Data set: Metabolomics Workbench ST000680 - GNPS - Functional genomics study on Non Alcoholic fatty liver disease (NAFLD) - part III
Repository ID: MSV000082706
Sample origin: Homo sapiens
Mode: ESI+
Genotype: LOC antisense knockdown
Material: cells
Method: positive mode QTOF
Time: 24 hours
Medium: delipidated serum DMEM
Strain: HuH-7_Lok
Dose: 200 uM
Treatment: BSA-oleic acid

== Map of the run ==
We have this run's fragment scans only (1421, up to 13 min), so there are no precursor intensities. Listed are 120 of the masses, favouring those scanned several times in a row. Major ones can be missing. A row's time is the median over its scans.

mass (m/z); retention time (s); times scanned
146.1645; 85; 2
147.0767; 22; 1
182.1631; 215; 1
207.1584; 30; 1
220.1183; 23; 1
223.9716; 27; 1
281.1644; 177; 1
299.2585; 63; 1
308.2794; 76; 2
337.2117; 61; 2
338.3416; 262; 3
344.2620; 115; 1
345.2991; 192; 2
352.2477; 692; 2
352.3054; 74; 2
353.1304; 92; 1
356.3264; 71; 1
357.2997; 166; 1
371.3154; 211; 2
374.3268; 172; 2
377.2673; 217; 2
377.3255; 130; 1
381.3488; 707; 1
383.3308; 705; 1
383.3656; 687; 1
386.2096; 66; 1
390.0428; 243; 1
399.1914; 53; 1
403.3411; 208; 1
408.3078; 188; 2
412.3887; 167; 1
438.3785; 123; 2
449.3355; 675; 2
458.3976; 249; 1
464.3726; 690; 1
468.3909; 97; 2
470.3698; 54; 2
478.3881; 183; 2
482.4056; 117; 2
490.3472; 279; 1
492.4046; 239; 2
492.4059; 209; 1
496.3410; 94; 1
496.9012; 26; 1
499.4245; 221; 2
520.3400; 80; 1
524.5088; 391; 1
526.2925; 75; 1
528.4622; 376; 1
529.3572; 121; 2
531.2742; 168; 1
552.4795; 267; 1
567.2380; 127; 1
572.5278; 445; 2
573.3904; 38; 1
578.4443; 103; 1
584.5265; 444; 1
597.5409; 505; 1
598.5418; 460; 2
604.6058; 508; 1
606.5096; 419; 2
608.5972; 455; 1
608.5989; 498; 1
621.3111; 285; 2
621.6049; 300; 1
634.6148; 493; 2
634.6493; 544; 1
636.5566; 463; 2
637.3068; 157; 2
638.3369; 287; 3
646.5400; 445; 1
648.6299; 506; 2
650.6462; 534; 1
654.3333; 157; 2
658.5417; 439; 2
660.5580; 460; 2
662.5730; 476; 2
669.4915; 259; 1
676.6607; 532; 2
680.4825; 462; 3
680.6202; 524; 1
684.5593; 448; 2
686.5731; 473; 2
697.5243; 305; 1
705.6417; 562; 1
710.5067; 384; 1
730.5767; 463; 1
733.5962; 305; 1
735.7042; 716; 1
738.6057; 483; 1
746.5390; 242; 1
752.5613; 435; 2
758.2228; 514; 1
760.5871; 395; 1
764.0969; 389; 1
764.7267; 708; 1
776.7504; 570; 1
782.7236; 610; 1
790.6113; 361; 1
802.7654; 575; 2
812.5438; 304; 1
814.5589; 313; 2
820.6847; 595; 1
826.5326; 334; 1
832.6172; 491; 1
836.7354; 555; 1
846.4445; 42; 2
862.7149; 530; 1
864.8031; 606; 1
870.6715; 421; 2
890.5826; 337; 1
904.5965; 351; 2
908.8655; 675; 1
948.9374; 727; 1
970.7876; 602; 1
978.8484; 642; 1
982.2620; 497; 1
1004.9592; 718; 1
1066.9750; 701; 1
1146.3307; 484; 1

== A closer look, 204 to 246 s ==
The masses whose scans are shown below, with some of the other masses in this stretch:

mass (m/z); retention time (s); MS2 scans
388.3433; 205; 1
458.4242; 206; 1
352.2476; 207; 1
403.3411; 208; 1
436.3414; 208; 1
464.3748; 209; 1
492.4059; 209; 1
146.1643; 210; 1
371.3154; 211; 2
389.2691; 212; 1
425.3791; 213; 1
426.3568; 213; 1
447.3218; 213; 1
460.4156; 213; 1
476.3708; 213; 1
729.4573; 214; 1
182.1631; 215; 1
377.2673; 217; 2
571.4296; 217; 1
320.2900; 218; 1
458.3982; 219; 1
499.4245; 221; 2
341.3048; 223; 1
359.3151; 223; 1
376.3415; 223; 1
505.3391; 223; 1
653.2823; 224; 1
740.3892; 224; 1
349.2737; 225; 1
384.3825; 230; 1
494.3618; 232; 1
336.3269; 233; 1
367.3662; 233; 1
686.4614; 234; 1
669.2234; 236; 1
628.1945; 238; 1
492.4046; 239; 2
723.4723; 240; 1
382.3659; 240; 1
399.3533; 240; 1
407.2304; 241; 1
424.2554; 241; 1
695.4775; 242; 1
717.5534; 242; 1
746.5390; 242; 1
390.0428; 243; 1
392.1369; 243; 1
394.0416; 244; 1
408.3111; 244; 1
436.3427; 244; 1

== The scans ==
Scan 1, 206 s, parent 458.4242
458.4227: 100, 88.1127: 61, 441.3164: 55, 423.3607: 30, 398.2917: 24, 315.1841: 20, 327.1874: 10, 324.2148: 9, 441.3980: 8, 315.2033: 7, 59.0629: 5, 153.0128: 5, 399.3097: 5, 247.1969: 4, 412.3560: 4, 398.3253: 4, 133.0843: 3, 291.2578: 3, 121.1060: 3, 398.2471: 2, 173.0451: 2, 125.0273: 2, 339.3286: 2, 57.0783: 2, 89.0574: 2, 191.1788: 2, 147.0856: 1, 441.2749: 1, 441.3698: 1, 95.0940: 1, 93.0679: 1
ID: Precursor loses NH3 to 441.3980. Small ions: 88.1127 C5H14N+.

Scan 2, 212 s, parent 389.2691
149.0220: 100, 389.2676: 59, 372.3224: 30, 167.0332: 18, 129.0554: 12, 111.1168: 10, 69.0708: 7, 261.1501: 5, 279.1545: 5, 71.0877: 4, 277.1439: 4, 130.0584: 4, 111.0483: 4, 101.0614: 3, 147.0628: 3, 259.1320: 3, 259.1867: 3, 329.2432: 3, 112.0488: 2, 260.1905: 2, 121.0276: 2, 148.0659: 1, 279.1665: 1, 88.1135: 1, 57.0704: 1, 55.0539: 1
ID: Small ions: 129.0554 C6H9O3+, 111.1168 C8H15+, 69.0708 C5H9+.

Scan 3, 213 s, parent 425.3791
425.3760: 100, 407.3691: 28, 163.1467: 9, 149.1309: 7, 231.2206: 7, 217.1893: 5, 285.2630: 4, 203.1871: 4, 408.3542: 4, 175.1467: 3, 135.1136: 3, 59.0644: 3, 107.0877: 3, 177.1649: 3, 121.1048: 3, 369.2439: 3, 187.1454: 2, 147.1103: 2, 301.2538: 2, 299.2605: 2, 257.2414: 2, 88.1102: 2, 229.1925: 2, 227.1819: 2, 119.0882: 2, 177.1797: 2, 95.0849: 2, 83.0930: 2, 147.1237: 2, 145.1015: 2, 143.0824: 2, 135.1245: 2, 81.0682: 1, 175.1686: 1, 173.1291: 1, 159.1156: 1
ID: Precursor loses H2O to 407.3691. Peaks explained: 407.3691 C30H47+, 301.2538 C21H33O+, 175.1467 C13H19+, 145.1015 C11H13+, 95.0849 C7H11+. The ion is C30H49O+.

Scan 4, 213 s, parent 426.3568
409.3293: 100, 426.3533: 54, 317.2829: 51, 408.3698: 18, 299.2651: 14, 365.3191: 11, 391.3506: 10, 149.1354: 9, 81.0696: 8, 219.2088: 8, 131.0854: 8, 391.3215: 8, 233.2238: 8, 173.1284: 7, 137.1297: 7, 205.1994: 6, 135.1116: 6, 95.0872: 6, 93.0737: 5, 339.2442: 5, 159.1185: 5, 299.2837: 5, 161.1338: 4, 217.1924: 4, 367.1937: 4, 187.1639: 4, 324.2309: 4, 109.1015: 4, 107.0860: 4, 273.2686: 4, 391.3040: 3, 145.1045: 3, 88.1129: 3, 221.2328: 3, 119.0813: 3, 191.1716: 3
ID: Precursor loses NH3 to 409.3293. Tentative formulas, best first: C25H48NO4+ 0.61. If C25H48NO4+: assigned product ions: 409.3293 C25H45O4+, 317.2829 C22H37O+, 131.0854 C10H11+, 81.0696 C6H9+.

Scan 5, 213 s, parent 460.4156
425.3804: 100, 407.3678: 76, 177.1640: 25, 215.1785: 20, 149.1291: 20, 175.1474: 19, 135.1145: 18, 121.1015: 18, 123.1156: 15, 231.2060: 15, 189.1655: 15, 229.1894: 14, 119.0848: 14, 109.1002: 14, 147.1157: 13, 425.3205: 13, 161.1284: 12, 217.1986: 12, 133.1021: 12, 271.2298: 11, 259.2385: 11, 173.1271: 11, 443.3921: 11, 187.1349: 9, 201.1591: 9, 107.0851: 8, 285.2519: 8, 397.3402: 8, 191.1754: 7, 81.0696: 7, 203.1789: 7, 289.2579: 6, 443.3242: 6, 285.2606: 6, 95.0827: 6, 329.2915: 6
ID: Tentative formulas, best first: C30H54NO2+ 0.73. Top candidate: [M+H]+ of C30H53NO2. If C30H54NO2+: assigned product ions: 407.3678 C30H47+, 215.1785 C16H23+, 177.1640 C13H21+.

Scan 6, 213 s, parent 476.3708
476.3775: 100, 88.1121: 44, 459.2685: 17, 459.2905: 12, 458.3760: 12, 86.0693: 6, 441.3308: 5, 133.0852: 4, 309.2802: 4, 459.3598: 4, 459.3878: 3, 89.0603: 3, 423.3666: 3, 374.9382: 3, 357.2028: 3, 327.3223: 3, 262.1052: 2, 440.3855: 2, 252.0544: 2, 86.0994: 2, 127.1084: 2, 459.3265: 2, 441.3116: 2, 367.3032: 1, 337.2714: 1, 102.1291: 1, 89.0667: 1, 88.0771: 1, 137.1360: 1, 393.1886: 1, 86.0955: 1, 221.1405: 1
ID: Precursor loses H2O + NH3 to 441.3308. Small ions: 89.0603 C4H9O2+, 88.1121 C5H14N+.

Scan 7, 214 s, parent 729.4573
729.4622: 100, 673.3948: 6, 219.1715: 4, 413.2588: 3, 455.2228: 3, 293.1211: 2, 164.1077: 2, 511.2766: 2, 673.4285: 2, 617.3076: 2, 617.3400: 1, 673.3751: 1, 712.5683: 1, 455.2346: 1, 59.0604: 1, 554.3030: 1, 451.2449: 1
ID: Precursor loses C4H8 to 673.3948. Small ions: 164.1077 C10H14NO+, 59.0604 C2H7N2+.

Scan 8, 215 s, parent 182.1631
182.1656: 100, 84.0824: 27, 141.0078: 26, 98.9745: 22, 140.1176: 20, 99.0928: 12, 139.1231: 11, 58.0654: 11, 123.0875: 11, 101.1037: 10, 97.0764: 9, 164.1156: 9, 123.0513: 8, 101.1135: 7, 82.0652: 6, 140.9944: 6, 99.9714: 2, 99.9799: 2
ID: Small ions: 140.1176 C7H14N3+, 58.0654 C3H8N+.

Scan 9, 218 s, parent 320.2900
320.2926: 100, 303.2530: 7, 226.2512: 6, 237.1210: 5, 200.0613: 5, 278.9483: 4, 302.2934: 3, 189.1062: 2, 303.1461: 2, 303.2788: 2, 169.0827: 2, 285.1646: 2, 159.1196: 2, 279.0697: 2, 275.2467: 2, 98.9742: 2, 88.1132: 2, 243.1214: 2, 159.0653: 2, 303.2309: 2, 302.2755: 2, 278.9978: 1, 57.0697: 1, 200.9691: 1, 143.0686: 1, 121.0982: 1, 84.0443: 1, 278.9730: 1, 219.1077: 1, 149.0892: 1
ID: Small ions: 84.0443 C4H6NO+, 57.0697 C4H9+.

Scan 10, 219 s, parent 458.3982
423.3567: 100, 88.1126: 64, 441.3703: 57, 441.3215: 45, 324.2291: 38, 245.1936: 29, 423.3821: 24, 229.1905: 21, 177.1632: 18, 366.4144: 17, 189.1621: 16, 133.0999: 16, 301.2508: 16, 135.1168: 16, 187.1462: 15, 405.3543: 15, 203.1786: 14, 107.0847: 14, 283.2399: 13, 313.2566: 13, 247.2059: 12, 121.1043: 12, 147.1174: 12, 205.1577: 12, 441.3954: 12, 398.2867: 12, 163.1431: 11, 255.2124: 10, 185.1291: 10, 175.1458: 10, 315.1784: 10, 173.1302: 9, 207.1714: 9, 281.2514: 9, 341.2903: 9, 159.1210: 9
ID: Precursor loses NH3 to 441.3703. Small ions: 163.1431 C7H19N2O2+, 147.1174 C11H15+, 135.1168 C10H15+, 88.1126 C5H14N+.

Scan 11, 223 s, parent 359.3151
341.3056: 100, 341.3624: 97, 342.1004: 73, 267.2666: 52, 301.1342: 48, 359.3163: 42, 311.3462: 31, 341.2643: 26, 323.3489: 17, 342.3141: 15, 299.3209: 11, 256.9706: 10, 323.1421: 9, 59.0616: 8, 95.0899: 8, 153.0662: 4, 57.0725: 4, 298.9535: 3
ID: Peaks explained: 341.3056 C21H41O3+, 267.2666 C18H35O+. A weak lead: MG 18:0, C21H42O4, [M+H]+.

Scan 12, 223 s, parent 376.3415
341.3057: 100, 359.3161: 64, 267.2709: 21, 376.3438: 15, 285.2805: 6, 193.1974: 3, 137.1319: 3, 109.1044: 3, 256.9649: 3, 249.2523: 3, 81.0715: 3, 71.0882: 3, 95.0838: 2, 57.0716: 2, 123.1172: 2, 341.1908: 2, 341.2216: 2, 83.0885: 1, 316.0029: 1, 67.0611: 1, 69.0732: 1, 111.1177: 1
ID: Appears at about the same time as scan 11, and together they fit one molecule, C21H42O4, as [M+H]+ there and [M+NH4]+ here. That would make the ion C21H46NO4+.

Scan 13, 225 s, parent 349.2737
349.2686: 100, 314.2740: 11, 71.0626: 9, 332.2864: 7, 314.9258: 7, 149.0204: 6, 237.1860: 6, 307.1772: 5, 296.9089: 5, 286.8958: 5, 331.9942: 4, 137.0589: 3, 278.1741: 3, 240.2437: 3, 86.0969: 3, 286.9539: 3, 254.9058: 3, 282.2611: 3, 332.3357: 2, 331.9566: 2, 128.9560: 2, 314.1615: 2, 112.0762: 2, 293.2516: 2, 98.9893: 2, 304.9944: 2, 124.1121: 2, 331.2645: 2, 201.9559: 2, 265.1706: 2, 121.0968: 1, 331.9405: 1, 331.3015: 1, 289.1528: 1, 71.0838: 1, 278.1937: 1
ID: Small ions: 124.1121 C8H14N+, 121.0968 C4H13N2O2+, 112.0762 C6H10NO+, 86.0969 C5H12N+. Commonly read as 86.0969 (leucine or isoleucine immonium), though other structures fit.

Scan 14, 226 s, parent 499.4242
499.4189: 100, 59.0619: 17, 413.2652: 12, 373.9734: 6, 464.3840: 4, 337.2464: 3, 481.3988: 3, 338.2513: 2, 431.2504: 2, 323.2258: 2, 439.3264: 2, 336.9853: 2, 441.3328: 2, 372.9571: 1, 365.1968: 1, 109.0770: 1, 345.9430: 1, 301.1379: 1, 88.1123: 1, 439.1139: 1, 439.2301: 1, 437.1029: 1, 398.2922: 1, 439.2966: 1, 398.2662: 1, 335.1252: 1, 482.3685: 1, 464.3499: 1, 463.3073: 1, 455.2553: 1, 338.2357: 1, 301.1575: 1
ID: Precursor loses H2O + NH3 to 464.3840. Small ions: 109.0770 C6H9N2+, 88.1123 C5H14N+.

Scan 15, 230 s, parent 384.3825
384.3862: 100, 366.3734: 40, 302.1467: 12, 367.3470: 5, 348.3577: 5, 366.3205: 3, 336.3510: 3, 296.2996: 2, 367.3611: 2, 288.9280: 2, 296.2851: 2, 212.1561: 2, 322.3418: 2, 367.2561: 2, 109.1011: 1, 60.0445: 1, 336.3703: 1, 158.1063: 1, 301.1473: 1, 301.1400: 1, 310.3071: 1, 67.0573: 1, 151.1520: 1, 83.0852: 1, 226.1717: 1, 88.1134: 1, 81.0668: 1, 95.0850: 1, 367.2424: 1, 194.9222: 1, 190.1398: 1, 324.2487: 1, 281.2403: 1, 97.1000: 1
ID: The ion is C24H50NO2+. A better scan would help confirm this.

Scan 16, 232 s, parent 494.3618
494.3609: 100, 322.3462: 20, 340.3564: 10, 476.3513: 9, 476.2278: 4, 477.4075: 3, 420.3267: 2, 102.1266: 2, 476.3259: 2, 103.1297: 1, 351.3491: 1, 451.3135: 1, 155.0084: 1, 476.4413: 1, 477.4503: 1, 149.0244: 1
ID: Precursor loses H2O to 476.3513. Peaks explained: 340.3564 C22H46NO+, 322.3462 C22H44N+. Likely the lipid LPE O-20:1 (C25H52NO6P, [M+H]+).

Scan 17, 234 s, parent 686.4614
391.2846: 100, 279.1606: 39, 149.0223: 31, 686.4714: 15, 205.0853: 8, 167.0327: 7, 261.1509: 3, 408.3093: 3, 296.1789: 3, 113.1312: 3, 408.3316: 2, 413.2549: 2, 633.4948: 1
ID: Ion formula probably C40H64NO8+. Another ion of the same compound would help confirm this.

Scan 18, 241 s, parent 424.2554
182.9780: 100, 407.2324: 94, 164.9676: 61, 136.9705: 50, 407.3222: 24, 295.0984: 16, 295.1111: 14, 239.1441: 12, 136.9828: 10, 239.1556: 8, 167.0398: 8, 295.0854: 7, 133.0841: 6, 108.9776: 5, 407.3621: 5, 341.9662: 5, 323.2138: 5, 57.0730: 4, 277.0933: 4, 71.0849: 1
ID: Ion formula probably C20H42NO4S2+. Another ion of the same compound would help confirm this.

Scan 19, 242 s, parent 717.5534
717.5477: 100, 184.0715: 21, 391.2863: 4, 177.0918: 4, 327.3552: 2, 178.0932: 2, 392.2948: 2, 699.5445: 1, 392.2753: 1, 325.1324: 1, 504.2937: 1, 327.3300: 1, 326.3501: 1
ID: Peaks explained: 699.5445 C39H76N2O6P+, 177.0918 C11H13O2+. A weak lead: SM 34:2;O3, C39H77N2O7P, [M+H]+.

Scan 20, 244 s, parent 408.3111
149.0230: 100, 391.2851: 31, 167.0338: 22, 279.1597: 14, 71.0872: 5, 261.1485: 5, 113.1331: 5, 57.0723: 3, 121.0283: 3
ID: Precursor loses NH3 to 391.2851. Assigned product ions: 391.2851 C24H39O4+, 167.0338 C8H7O4+, 149.0230 C8H5O3+. Ion C24H42NO4+, likely [M+NH4]+ of C24H38O4; structure open.

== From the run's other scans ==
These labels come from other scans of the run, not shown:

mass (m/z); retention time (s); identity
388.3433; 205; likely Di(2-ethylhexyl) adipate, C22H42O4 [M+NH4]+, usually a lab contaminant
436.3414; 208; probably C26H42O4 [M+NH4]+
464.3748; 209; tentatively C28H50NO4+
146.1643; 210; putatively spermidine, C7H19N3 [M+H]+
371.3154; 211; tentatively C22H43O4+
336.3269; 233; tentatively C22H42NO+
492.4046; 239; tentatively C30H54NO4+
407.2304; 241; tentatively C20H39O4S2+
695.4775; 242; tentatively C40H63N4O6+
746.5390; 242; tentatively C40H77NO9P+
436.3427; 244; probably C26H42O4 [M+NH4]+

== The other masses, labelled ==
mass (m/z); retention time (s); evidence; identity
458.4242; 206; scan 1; unlabelled
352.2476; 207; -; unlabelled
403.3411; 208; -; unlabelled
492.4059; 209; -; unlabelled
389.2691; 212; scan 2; unlabelled
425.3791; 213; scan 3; probably C30H49O+
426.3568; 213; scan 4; unlabelled
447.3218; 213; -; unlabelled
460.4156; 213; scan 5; unlabelled
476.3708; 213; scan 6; unlabelled
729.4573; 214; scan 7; unlabelled
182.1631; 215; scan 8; unlabelled
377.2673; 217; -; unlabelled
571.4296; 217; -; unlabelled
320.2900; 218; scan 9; unlabelled
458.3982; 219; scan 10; unlabelled
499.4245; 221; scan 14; unlabelled
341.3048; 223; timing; probably [M+H-H2O]+ of the molecule that gives 359.3151 (tentatively MG 18:0)
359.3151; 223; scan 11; tentatively MG 18:0, C21H42O4 [M+H]+
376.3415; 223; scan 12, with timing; probably [M+NH4]+ of the molecule that gives 359.3151 (tentatively MG 18:0)
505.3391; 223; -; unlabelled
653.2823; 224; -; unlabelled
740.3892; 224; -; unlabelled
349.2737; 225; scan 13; unlabelled
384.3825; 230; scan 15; probably C24H50NO2+
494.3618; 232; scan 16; likely LPE O-20:1, C25H52NO6P [M+H]+
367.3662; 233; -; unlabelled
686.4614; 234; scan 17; tentatively C40H64NO8+
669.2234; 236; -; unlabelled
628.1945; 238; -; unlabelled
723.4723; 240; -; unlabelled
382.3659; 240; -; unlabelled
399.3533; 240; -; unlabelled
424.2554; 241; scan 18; tentatively C20H42NO4S2+
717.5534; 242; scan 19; tentatively SM 34:2;O3, C39H77N2O7P [M+H]+
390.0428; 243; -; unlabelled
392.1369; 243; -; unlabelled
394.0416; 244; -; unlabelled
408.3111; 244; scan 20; probably C24H38O4 [M+NH4]+

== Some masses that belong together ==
- At 223 s, 3 masses probably come from one molecule, tentatively MG 18:0 (C21H42O4): 359.3151 [M+H]+, 376.3415 [M+NH4]+ and 341.3048 [M+H-H2O]+.